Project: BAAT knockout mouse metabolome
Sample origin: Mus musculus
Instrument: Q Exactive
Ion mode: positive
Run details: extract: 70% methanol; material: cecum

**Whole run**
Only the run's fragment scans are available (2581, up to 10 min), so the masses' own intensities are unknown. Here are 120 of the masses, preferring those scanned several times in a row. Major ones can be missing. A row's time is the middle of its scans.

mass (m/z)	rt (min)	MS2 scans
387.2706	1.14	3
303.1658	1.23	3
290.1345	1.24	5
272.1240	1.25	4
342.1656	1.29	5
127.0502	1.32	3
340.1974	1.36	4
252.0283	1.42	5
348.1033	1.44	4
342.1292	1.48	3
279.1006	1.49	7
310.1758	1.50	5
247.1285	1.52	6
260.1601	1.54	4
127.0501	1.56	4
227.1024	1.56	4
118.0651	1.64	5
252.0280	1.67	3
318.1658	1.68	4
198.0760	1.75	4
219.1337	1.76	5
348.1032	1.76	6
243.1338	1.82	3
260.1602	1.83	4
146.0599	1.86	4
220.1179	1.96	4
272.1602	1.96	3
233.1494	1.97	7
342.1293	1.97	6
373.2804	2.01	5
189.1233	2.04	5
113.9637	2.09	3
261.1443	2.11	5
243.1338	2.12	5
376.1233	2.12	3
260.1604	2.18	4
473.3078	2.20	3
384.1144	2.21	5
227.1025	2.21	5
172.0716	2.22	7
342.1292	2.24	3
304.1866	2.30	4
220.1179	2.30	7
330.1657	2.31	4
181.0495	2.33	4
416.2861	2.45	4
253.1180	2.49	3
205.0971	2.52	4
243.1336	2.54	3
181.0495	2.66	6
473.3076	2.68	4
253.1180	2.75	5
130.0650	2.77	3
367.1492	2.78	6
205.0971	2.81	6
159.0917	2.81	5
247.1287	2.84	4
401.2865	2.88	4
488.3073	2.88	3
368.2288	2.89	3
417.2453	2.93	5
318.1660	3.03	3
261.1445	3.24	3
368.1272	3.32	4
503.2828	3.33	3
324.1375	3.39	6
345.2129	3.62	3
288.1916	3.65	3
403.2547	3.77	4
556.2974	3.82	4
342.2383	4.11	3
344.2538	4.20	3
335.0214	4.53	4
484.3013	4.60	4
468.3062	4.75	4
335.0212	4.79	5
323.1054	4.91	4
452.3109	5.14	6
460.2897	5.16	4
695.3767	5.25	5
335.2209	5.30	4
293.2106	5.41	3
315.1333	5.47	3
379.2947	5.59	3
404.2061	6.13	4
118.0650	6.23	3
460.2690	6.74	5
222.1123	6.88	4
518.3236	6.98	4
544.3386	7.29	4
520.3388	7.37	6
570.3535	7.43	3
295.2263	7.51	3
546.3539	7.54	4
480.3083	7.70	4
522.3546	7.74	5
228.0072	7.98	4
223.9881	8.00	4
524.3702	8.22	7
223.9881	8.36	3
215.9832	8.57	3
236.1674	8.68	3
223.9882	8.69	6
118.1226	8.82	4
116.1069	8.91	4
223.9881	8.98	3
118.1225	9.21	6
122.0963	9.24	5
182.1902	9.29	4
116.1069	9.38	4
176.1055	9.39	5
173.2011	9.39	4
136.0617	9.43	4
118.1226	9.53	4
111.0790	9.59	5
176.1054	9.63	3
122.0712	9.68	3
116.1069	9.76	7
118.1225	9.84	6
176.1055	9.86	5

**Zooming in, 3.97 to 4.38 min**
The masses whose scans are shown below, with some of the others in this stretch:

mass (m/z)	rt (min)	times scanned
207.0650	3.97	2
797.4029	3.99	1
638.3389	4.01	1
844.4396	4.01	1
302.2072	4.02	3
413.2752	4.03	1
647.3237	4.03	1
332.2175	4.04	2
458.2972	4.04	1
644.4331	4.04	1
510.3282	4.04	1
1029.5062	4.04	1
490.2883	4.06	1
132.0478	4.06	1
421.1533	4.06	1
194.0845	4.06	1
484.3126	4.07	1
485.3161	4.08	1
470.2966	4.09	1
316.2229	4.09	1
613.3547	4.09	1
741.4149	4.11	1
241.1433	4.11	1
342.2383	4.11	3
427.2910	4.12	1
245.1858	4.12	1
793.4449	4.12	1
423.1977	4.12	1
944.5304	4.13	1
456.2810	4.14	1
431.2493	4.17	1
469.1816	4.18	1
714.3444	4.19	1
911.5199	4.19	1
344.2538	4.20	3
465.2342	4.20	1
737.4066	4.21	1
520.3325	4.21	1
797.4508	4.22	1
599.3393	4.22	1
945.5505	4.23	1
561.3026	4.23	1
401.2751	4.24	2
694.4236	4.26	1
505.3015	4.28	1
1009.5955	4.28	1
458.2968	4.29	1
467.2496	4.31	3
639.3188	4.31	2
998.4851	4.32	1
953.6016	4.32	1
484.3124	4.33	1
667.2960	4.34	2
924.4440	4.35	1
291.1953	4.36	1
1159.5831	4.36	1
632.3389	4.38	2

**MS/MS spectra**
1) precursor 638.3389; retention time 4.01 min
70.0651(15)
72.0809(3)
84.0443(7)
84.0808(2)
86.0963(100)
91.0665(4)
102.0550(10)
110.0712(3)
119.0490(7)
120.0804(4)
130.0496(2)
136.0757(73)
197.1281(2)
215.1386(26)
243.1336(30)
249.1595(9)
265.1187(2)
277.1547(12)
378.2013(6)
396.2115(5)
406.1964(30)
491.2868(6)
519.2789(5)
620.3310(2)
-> Ion C30H48N5O10+, likely [M+H]+ of C30H47N5O10; structure open. Confidence 0.84.
Peak formulas, by exact mass:
70.0651: C4H8N+
84.0443: C4H6NO+
86.0963: C5H12N+
102.0550: C4H8NO2+
119.0490: C8H7O+
136.0757: C8H10NO+
215.1386: C10H19N2O3+
243.1336: C11H19N2O4+
249.1595: C14H21N2O2+
277.1547: C15H21N2O3+
378.2013: C19H28N3O5+
396.2115: C19H30N3O6+
406.1964: C20H28N3O6+
491.2868: C25H39N4O6+ loss of C5H9NO4

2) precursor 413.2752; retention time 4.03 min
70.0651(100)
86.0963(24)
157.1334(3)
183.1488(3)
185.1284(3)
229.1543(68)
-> Ion C20H37N4O5+, likely [M+H]+ of C20H36N4O5; structure open. Confidence 0.99.
Peak formulas, by exact mass:
70.0651: C4H8N+
86.0963: C5H12N+
229.1543: C11H21N2O3+ loss of C9H16N2O2

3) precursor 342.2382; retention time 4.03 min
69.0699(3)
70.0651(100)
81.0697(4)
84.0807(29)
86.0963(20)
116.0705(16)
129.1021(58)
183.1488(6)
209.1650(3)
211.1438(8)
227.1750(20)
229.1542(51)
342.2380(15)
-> Ion C17H32N3O4+, likely [M+H]+ of C17H31N3O4; structure open. Confidence 0.99.
Candidates for C17H31N3O4 [M+H]+, with the chance of each:
Ile-Ile-Pro, CCC(C)C(N)C(=O)NC(C(=O)N1CCCC1C(=O)O)C(C)CC 0.09
Ile-Leu-Pro, CCC(C)C(N)C(=O)NC(CC(C)C)C(=O)N1CCCC1C(=O)O 0.05
Leu-Ile-Pro, CCC(C)C(NC(=O)C(N)CC(C)C)C(=O)N1CCCC1C(=O)O 0.05
Leu-Leu-Pro, CC(C)CC(N)C(=O)NC(CC(C)C)C(=O)N1CCCC1C(=O)O 0.04
not listed 0.77
Peak formulas, by exact mass:
70.0651: C4H8N+
81.0697: C6H9+
84.0807: C5H10N+
86.0963: C5H12N+
116.0705: C5H10NO2+
129.1021: C6H13N2O+
183.1488: C10H19N2O+ loss of C7H13NO3
211.1438: C11H19N2O2+ loss of C6H13NO2
227.1750: C12H23N2O2+ loss of C5H9NO2
229.1542: C11H21N2O3+ loss of C6H11NO
342.2380: C17H32N3O4+ (precursor)

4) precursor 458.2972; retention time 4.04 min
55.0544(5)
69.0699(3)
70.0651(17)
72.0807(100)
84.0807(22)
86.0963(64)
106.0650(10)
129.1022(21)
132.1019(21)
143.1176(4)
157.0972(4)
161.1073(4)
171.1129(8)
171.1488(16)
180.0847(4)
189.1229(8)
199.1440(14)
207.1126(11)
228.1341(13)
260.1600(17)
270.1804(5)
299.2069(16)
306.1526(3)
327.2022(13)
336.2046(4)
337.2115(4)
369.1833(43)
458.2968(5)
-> Ion C21H40N5O6+, likely [M+H]+ of C21H39N5O6; structure open. Confidence 0.95.
Candidates for C21H39N5O6 [M+H]+, with the chance of each:
CC(C)CC(NC(=O)CNC(=O)C(C)NC(=O)C(NC(=O)C(N)C(C)C)C(C)C)C(=O)O (in silico) 0.11
not listed 0.89
Peak formulas, by exact mass:
55.0544: C4H7+
70.0651: C4H8N+
72.0807: C4H10N+
84.0807: C5H10N+
86.0963: C5H12N+
106.0650: C7H8N+
129.1022: C6H13N2O+
132.1019: C6H14NO2+
171.1129: C8H15N2O2+
171.1488: C9H19N2O+
189.1229: C8H17N2O3+
199.1440: C10H19N2O2+
207.1126: C11H15N2O2+
228.1341: C10H18N3O3+
260.1600: C11H22N3O4+ loss of C10H18N2O2
270.1804: C13H24N3O3+ loss of C8H16N2O3
299.2069: C14H27N4O3+ loss of C7H13NO3
327.2022: C15H27N4O4+ loss of C6H13NO2
337.2115: C18H29N2O4+ loss of C3H11N3O2
458.2968: C21H40N5O6+ (precursor)

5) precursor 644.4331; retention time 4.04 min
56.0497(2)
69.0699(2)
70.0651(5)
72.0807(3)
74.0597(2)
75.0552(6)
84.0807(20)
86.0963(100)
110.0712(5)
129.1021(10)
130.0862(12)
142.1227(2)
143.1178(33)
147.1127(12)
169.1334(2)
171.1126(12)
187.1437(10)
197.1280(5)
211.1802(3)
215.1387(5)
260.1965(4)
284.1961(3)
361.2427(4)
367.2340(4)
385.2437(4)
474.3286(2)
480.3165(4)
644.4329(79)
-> Ion C30H58N7O8+, likely [M+H]+ of C30H57N7O8; structure open. Confidence 0.97.
Peak formulas, by exact mass:
70.0651: C4H8N+
75.0552: C2H7N2O+
84.0807: C5H10N+
86.0963: C5H12N+
110.0712: C5H8N3+
129.1021: C6H13N2O+
130.0862: C6H12NO2+
143.1178: C7H15N2O+
147.1127: C6H15N2O2+
171.1126: C8H15N2O2+
187.1437: C9H19N2O2+
197.1280: C10H17N2O2+
215.1387: C10H19N2O3+
260.1965: C12H26N3O3+
385.2437: C18H33N4O5+
480.3165: C24H42N5O5+ loss of C6H16N2O3
644.4329: C30H58N7O8+ (precursor)

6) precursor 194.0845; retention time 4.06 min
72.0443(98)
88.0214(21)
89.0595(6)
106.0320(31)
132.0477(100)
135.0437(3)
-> Ion C7H16NO3S+, likely [M+H]+ of C7H15NO3S; structure open. Confidence 0.94.
Candidates for C7H15NO3S [M+H]+, with the chance of each:
CN(C)C(=S)OCCOCCO (in silico) 0.10
CC(OCCO)SC(=O)N(C)C (in silico) 0.03
not listed 0.87
Peak formulas, by exact mass:
72.0443: C3H6NO+ loss of C4H10O2S
88.0214: C3H6NS+ loss of C4H10O3
89.0595: C4H9O2+ loss of C3H7NOS
106.0320: C3H8NOS+ loss of C4H8O2
132.0477: C5H10NOS+ loss of C2H6O2

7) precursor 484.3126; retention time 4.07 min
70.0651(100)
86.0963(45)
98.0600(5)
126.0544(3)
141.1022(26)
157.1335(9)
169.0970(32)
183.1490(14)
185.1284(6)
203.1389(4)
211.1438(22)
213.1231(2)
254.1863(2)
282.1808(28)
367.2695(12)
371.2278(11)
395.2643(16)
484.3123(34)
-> Ion C23H42N5O6+, likely [M+H]+ of C23H41N5O6; structure open. Confidence 0.99.
Candidates for C23H41N5O6 [M+H]+, with the chance of each:
CCC(C)C(N)C(=O)N1CCCC1C(=O)NC(C)C(=O)NC(C(=O)NC(C)C(=O)O)C(C)CC (in silico) 0.09
CCC(C)C(NC(=O)C(C)NC(=O)C1CCCN1C(=O)C(N)CC(C)C)C(=O)NC(C)C(=O)O (in silico) 0.03
not listed 0.88
Peak formulas, by exact mass:
70.0651: C4H8N+
86.0963: C5H12N+
98.0600: C5H8NO+
141.1022: C7H13N2O+
157.1335: C8H17N2O+
169.0970: C8H13N2O2+
183.1490: C10H19N2O+
185.1284: C9H17N2O2+
203.1389: C9H19N2O3+
211.1438: C11H19N2O2+
282.1808: C14H24N3O3+
367.2695: C19H35N4O3+ loss of C4H7NO3
371.2278: C17H31N4O5+ loss of C6H11NO
395.2643: C20H35N4O4+ loss of C3H7NO2
484.3123: C23H42N5O6+ (precursor)

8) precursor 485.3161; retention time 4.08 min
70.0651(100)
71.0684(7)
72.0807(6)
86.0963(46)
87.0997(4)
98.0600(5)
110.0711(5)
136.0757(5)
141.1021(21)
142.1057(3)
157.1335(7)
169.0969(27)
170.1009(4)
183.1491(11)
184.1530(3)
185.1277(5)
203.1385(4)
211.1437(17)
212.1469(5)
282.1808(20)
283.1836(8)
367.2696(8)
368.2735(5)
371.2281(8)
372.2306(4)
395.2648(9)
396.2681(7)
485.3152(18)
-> Ion C23H42N5O6+, likely [M+H]+ of C23H41N5O6; structure open. What was isolated is the M+1 isotope of that ion. Confidence 0.86.

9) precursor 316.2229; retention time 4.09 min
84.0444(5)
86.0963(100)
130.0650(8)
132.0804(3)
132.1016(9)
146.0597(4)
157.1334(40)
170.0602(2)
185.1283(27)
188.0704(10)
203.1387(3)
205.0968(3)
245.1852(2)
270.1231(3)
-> Ion C15H30N3O4+, likely [M+H]+ of C15H29N3O4; structure open. Confidence 0.97.
Candidates for C15H29N3O4 [M+H]+, with the chance of each:
Leu-Ala-Leu, CC(C)CC(N)C(=O)NC(C)C(=O)NC(CC(C)C)C(=O)O 0.13
not listed 0.87
Peak formulas, by exact mass:
84.0444: C4H6NO+
86.0963: C5H12N+
130.0650: C9H8N+
132.1016: C6H14NO2+ loss of C9H16N2O2
146.0597: C9H8NO+
157.1334: C8H17N2O+ loss of C7H13NO3
185.1283: C9H17N2O2+ loss of C6H13NO2

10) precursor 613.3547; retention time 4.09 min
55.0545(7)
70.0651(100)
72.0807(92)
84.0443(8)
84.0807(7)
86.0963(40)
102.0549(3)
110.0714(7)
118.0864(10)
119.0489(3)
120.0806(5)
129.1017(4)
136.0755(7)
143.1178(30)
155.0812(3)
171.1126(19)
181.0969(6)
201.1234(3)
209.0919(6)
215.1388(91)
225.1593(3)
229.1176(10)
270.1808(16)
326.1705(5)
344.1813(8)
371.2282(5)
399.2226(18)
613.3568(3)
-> Ion C28H49N6O9+, likely [M+H]+ of C28H48N6O9; structure open. Confidence 0.98.
Peak formulas, by exact mass:
55.0545: C4H7+
70.0651: C4H8N+
72.0807: C4H10N+
84.0443: C4H6NO+
84.0807: C5H10N+
86.0963: C5H12N+
110.0714: C5H8N3+
118.0864: C5H12NO2+
120.0806: C8H10N+
136.0755: C8H10NO+
143.1178: C7H15N2O+
171.1126: C8H15N2O2+
181.0969: C9H13N2O2+
209.0919: C10H13N2O3+
215.1388: C10H19N2O3+
229.1176: C10H17N2O4+
270.1808: C13H24N3O3+
326.1705: C15H24N3O5+
344.1813: C15H26N3O6+
399.2226: C18H31N4O6+
613.3568: C28H49N6O9+ (precursor)

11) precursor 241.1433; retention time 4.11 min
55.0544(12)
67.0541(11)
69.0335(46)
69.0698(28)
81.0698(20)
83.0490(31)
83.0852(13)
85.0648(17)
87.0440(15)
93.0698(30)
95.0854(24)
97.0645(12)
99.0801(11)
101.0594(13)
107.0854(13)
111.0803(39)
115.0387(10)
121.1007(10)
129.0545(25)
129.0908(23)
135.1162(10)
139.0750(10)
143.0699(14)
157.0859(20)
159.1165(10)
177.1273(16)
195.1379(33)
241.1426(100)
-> Ion C13H21O4+, likely [M+H]+ of C13H20O4; structure open. Confidence 0.90.
Peak formulas, by exact mass:
55.0544: C4H7+ loss of C9H14O4
67.0541: C5H7+ loss of C8H14O4
69.0335: C4H5O+ loss of C9H16O3
69.0698: C5H9+ loss of C8H12O4
81.0698: C6H9+ loss of C7H12O4
83.0490: C5H7O+ loss of C8H14O3
83.0852: C6H11+ loss of C7H10O4
85.0648: C5H9O+ loss of C8H12O3
87.0440: C4H7O2+ loss of C9H14O2
93.0698: C7H9+ loss of C6H12O4
95.0854: C7H11+ loss of C6H10O4
97.0645: C6H9O+ loss of C7H12O3
99.0801: C6H11O+ loss of C7H10O3
101.0594: C5H9O2+ loss of C8H12O2
107.0854: C8H11+ loss of C5H10O4
111.0803: C7H11O+ loss of C6H10O3
115.0387: C5H7O3+ loss of C8H14O
121.1007: C9H13+ loss of C4H8O4
129.0545: C6H9O3+ loss of C7H12O
129.0908: C7H13O2+ loss of C6H8O2
135.1162: C10H15+ loss of C3H6O4
139.0750: C8H11O2+ loss of C5H10O2
143.0699: C7H11O3+ loss of C6H10O
157.0859: C8H13O3+ loss of C5H8O
159.1165: C12H15+
177.1273: C12H17O+ loss of CH2O2 + H2O
195.1379: C12H19O2+ loss of CH2O2
241.1426: C13H21O4+ (precursor)

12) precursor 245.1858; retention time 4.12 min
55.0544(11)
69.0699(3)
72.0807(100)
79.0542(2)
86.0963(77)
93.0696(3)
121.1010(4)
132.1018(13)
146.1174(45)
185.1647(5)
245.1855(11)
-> Ion C12H25N2O3+, likely [M+H]+ of C12H24N2O3; structure open. Confidence 0.99.
Peak formulas, by exact mass:
55.0544: C4H7+ loss of C8H18N2O3
72.0807: C4H10N+ loss of C8H15NO3
86.0963: C5H12N+ loss of C7H13NO3
121.1010: C9H13+
132.1018: C6H14NO2+ loss of C6H11NO
146.1174: C7H16NO2+ loss of C5H9NO
185.1647: C10H21N2O+ loss of C2H4O2
245.1855: C12H25N2O3+ (precursor)

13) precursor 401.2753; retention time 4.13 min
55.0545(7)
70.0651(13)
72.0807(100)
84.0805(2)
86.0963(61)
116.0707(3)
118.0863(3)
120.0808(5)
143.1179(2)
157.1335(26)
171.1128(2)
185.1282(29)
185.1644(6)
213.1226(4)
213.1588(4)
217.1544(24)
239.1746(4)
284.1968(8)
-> Ion C19H37N4O5+, likely [M+H]+ of C19H36N4O5; structure open. Confidence 1.00.
Candidates for C19H36N4O5 [M+H]+, with the chance of each:
CCC(C)C(NC(=O)C(C)N)C(=O)NC(C(=O)NC(C(=O)O)C(C)C)C(C)C 0.29
CC(C)CC(NC(=O)C(C)N)C(=O)NC(C(=O)NC(C(=O)O)C(C)C)C(C)C (in silico) 0.03
not listed 0.68
Peak formulas, by exact mass:
55.0545: C4H7+
70.0651: C4H8N+
72.0807: C4H10N+
86.0963: C5H12N+
120.0808: C8H10N+
157.1335: C8H17N2O+
185.1282: C9H17N2O2+
185.1644: C10H21N2O+
213.1226: C10H17N2O3+ loss of C9H20N2O2
217.1544: C10H21N2O3+ loss of C9H16N2O2
239.1746: C13H23N2O2+ loss of C6H14N2O3
284.1968: C14H26N3O3+ loss of C5H11NO2

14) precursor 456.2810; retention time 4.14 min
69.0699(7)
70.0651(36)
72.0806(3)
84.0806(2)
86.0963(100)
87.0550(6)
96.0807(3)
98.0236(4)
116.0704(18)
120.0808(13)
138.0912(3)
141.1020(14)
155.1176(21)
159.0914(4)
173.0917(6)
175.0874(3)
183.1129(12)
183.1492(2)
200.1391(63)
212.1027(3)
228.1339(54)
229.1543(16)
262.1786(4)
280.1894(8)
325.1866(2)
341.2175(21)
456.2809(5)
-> Ion C21H38N5O6+, likely [M+H]+ of C21H37N5O6; structure open. Confidence 0.98.
Peak formulas, by exact mass:
69.0699: C5H9+
70.0651: C4H8N+
86.0963: C5H12N+
87.0550: C3H7N2O+
116.0704: C5H10NO2+
120.0808: C8H10N+
141.1020: C7H13N2O+
155.1176: C8H15N2O+
173.0917: C7H13N2O3+
183.1129: C9H15N2O2+
200.1391: C9H18N3O2+
228.1339: C10H18N3O3+
229.1543: C11H21N2O3+
341.2175: C16H29N4O4+ loss of C5H9NO2
456.2809: C21H38N5O6+ (precursor)

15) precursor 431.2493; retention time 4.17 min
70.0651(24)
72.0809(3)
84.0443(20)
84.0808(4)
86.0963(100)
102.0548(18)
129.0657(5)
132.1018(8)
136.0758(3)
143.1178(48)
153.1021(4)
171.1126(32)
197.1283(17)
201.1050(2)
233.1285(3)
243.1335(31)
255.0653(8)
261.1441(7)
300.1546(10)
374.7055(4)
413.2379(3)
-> Ion C19H35N4O7+, likely [M+H]+ of C19H34N4O7; structure open. Confidence 0.98.
Peak formulas, by exact mass:
70.0651: C4H8N+
84.0443: C4H6NO+
84.0808: C5H10N+
86.0963: C5H12N+
102.0548: C4H8NO2+
129.0657: C5H9N2O2+
132.1018: C6H14NO2+
143.1178: C7H15N2O+
171.1126: C8H15N2O2+
197.1283: C10H17N2O2+
243.1335: C11H19N2O4+ loss of C8H16N2O3
261.1441: C11H21N2O5+ loss of C8H14N2O2
300.1546: C13H22N3O5+ loss of C6H13NO2

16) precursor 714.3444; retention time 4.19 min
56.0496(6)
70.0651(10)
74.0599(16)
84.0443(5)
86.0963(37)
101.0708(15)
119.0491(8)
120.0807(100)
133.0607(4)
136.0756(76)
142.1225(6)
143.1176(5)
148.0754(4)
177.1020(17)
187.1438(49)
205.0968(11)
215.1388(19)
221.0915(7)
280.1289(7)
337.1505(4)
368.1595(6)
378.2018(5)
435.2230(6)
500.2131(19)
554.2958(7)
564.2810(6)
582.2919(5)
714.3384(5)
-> Ion C34H48N7O10+, likely [M+H]+ of C34H47N7O10; structure open. Confidence 0.97.
Candidates for C34H47N7O10 [M+H]+, with the chance of each:
CC(C)CC(NC(=O)C(N)C(C)O)C(=O)NC(Cc1ccc(O)cc1)C(=O)NCC(=O)NC(Cc1ccccc1)C(=O)NC(CC(N)=O)C(=O)O (in silico) 0.17
not listed 0.83
Peak formulas, by exact mass:
56.0496: C3H6N+
70.0651: C4H8N+
74.0599: C3H8NO+
84.0443: C4H6NO+
86.0963: C5H12N+
101.0708: C4H9N2O+
119.0491: C8H7O+
120.0807: C8H10N+
136.0756: C8H10NO+
142.1225: C8H16NO+
143.1176: C7H15N2O+
177.1020: C10H13N2O+
187.1438: C9H19N2O2+
205.0968: C11H13N2O2+
215.1388: C10H19N2O3+
221.0915: C11H13N2O3+
280.1289: C13H18N3O4+
337.1505: C15H21N4O5+
368.1595: C20H22N3O4+
378.2018: C19H28N3O5+
500.2131: C24H30N5O7+
582.2919: C30H40N5O7+ loss of C4H8N2O3
714.3384: C34H48N7O10+ (precursor)

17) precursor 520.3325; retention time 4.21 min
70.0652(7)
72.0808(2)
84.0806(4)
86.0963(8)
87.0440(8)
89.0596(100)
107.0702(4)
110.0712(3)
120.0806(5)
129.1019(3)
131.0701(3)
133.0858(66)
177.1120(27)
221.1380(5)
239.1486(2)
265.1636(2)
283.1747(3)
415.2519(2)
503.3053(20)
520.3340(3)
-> Composition C22H50NO12+; not identified further. Confidence 0.98.
Peak formulas, by exact mass:
87.0440: C4H7O2+
89.0596: C4H9O2+
133.0858: C6H13O3+
177.1120: C8H17O4+
221.1380: C10H21O5+
503.3053: C22H47O12+ loss of NH3
520.3340: C22H50NO12+ (precursor)

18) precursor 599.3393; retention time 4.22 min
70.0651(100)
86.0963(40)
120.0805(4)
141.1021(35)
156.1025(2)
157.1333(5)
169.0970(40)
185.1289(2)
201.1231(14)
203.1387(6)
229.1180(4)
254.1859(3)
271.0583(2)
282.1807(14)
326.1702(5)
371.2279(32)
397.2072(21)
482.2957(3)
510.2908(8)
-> Ion C27H47N6O9+, likely [M+H]+ of C27H46N6O9; structure open. Confidence 0.99.
Peak formulas, by exact mass:
70.0651: C4H8N+
86.0963: C5H12N+
141.1021: C7H13N2O+
157.1333: C8H17N2O+
169.0970: C8H13N2O2+
201.1231: C9H17N2O3+
203.1387: C9H19N2O3+
229.1180: C10H17N2O4+
282.1807: C14H24N3O3+
326.1702: C15H24N3O5+
397.2072: C18H29N4O6+
510.2908: C24H40N5O7+ loss of C3H7NO2

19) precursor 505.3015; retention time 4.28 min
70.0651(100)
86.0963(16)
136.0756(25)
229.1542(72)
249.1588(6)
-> [M+H]+ of C26H40N4O6; a weak lead is CCC(C)C(NC(=O)C1CCCN1C(=O)C(NC(=O)C(N)Cc1ccc(O)cc1)C(C)CC)C(=O)O or something close to it. Confidence 0.53.
Peak formulas, by exact mass:
70.0651: C4H8N+
86.0963: C5H12N+
136.0756: C8H10NO+
229.1542: C11H21N2O3+
249.1588: C14H21N2O2+

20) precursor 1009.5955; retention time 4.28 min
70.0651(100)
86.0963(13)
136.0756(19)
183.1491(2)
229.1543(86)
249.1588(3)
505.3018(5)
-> Elutes with scan 19, and the two masses fit one molecule, C26H40N4O6, as [M+H]+ there and [2M+H]+ here. [2M+H]+ of C26H40N4O6; a weak lead is CCC(C)C(NC(=O)C1CCCN1C(=O)C(NC(=O)C(N)Cc1ccc(O)cc1)C(C)CC)C(=O)O or something close to it. Another ion of the same compound would help confirm this. Confidence 0.52.
Peak formulas, by exact mass:
70.0651: C4H8N+
86.0963: C5H12N+
136.0756: C8H10NO+
229.1543: C11H21N2O3+

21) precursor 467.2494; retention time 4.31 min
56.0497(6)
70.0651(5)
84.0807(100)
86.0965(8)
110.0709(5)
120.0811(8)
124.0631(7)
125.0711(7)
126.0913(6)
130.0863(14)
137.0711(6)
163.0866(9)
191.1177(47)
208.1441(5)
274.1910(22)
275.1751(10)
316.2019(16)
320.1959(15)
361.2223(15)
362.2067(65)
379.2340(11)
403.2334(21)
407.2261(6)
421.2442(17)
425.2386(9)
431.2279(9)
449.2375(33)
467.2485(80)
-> Ion C22H35N4O7+, likely [M+H]+ of C22H34N4O7; structure open. Confidence 0.95. Likely class: Carboxylic acids and derivatives.
Peak formulas, by exact mass:
56.0497: C3H6N+
70.0651: C4H8N+
84.0807: C5H10N+
86.0965: C5H12N+
110.0709: C5H8N3+
120.0811: C8H10N+
125.0711: C6H9N2O+
126.0913: C7H12NO+
130.0863: C6H12NO2+
137.0711: C7H9N2O+
163.0866: C9H11N2O+
191.1177: C11H15N2O+
208.1441: C11H18N3O+
274.1910: C16H24N3O+ loss of C6H11NO6
275.1751: C16H23N2O2+ loss of C6H12N2O5
316.2019: C18H26N3O2+ loss of C4H9NO5
320.1959: C17H26N3O3+ loss of C5H9NO4
362.2067: C19H28N3O4+ loss of C3H7NO3
379.2340: C19H31N4O4+ loss of C3H4O3
403.2334: C21H31N4O4+ loss of CH2O2 + H2O
421.2442: C21H33N4O5+ loss of CH2O2
425.2386: C20H33N4O6+ loss of C2H2O
431.2279: C22H31N4O5+ loss of 2 H2O
449.2375: C22H33N4O6+ loss of H2O
467.2485: C22H35N4O7+ (precursor)

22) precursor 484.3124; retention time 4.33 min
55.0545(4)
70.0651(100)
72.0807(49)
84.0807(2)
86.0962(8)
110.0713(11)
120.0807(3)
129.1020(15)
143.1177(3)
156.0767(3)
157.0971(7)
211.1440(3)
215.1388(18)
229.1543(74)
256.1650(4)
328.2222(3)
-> Composition C23H42N5O6+; not identified further. Confidence 0.99.
Peak formulas, by exact mass:
55.0545: C4H7+
70.0651: C4H8N+
72.0807: C4H10N+
86.0962: C5H12N+
110.0713: C5H8N3+
129.1020: C6H13N2O+
157.0971: C7H13N2O2+
215.1388: C10H19N2O3+
229.1543: C11H21N2O3+

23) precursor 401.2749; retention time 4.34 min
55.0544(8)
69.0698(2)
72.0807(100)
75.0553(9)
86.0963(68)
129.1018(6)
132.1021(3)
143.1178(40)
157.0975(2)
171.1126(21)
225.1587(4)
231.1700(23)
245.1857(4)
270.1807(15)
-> Ion C19H37N4O5+, likely [M+H]+ of C19H36N4O5; structure open. Confidence 0.98.
Candidates for C19H36N4O5 [M+H]+, with the chance of each:
CC(C)CC(NC(=O)C(NC(=O)C(C)NC(=O)C(N)C(C)C)C(C)C)C(=O)O (in silico) 0.14
CCC(C)C(NC(=O)C(NC(=O)C(C)NC(=O)C(N)C(C)C)C(C)C)C(=O)O 0.11
not listed 0.75
Peak formulas, by exact mass:
55.0544: C4H7+
72.0807: C4H10N+
75.0553: C2H7N2O+
86.0963: C5H12N+
129.1018: C6H13N2O+
143.1178: C7H15N2O+
171.1126: C8H15N2O2+
225.1587: C12H21N2O2+ loss of C7H16N2O3
231.1700: C11H23N2O3+ loss of C8H14N2O2
245.1857: C12H25N2O3+ loss of C7H12N2O2
270.1807: C13H24N3O3+ loss of C6H13NO2

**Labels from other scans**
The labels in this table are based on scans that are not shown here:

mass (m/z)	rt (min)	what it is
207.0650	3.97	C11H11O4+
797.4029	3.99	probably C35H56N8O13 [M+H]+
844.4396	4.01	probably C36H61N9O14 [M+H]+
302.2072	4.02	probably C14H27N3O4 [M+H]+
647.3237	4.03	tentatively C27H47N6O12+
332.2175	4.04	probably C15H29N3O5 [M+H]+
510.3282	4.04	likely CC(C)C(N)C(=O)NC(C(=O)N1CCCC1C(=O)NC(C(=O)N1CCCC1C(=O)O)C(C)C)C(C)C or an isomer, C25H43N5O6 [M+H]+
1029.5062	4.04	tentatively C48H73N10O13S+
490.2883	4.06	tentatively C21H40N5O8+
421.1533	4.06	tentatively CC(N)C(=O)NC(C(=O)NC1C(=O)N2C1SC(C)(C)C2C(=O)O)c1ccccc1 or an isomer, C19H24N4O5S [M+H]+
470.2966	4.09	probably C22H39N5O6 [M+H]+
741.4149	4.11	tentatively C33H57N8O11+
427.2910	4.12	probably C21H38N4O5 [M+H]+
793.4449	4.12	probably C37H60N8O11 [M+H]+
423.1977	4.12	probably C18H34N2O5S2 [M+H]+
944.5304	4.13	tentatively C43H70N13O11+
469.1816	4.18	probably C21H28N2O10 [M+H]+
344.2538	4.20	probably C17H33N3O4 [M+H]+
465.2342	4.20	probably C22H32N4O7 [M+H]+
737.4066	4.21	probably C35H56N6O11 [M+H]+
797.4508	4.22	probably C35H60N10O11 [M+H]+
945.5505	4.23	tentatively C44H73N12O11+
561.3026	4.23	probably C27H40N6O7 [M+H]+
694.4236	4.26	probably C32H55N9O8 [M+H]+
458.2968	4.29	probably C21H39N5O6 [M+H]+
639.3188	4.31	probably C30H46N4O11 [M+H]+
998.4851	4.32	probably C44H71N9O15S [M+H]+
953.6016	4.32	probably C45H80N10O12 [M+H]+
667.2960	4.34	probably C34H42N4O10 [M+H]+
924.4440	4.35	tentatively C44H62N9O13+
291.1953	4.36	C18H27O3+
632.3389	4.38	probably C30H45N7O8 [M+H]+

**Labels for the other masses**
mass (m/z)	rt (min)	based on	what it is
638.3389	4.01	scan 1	probably C30H47N5O10 [M+H]+
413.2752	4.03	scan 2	probably C20H36N4O5 [M+H]+
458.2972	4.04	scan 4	probably C21H39N5O6 [M+H]+
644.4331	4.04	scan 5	probably C30H57N7O8 [M+H]+
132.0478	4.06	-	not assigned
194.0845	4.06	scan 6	probably C7H15NO3S [M+H]+
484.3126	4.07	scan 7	probably C23H41N5O6 [M+H]+
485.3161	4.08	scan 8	perhaps an isotope peak of C23H42N5O6+
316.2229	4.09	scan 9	probably C15H29N3O4 [M+H]+
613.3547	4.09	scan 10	probably C28H48N6O9 [M+H]+
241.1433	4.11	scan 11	probably C13H20O4 [M+H]+
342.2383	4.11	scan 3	probably C17H31N3O4 [M+H]+
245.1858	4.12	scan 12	probably C12H24N2O3 [M+H]+
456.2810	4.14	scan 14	probably C21H37N5O6 [M+H]+
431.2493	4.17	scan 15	probably C19H34N4O7 [M+H]+
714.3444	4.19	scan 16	probably C34H47N7O10 [M+H]+
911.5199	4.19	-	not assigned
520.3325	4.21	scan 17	C22H50NO12+
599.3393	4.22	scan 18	probably C27H46N6O9 [M+H]+
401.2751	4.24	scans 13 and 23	probably C19H36N4O5 [M+H]+
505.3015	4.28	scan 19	tentatively CCC(C)C(NC(=O)C1CCCN1C(=O)C(NC(=O)C(N)Cc1ccc(O)cc1)C(C)CC)C(=O)O or an isomer, C26H40N4O6 [M+H]+
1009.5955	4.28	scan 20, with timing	probably [2M+H]+ of the molecule that gives 505.3015 (C26H40N4O6)
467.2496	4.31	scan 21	probably C22H34N4O7 [M+H]+
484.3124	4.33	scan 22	C23H42N5O6+
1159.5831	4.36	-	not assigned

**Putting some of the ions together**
- At 4.28 min, 2 masses probably come from one molecule, tentatively CCC(C)C(NC(=O)C1CCCN1C(=O)C(NC(=O)C(N)Cc1ccc(O)cc1)C(C)CC)C(=O)O or an isomer (C26H40N4O6): 505.3015 [M+H]+ and 1009.5955 [2M+H]+.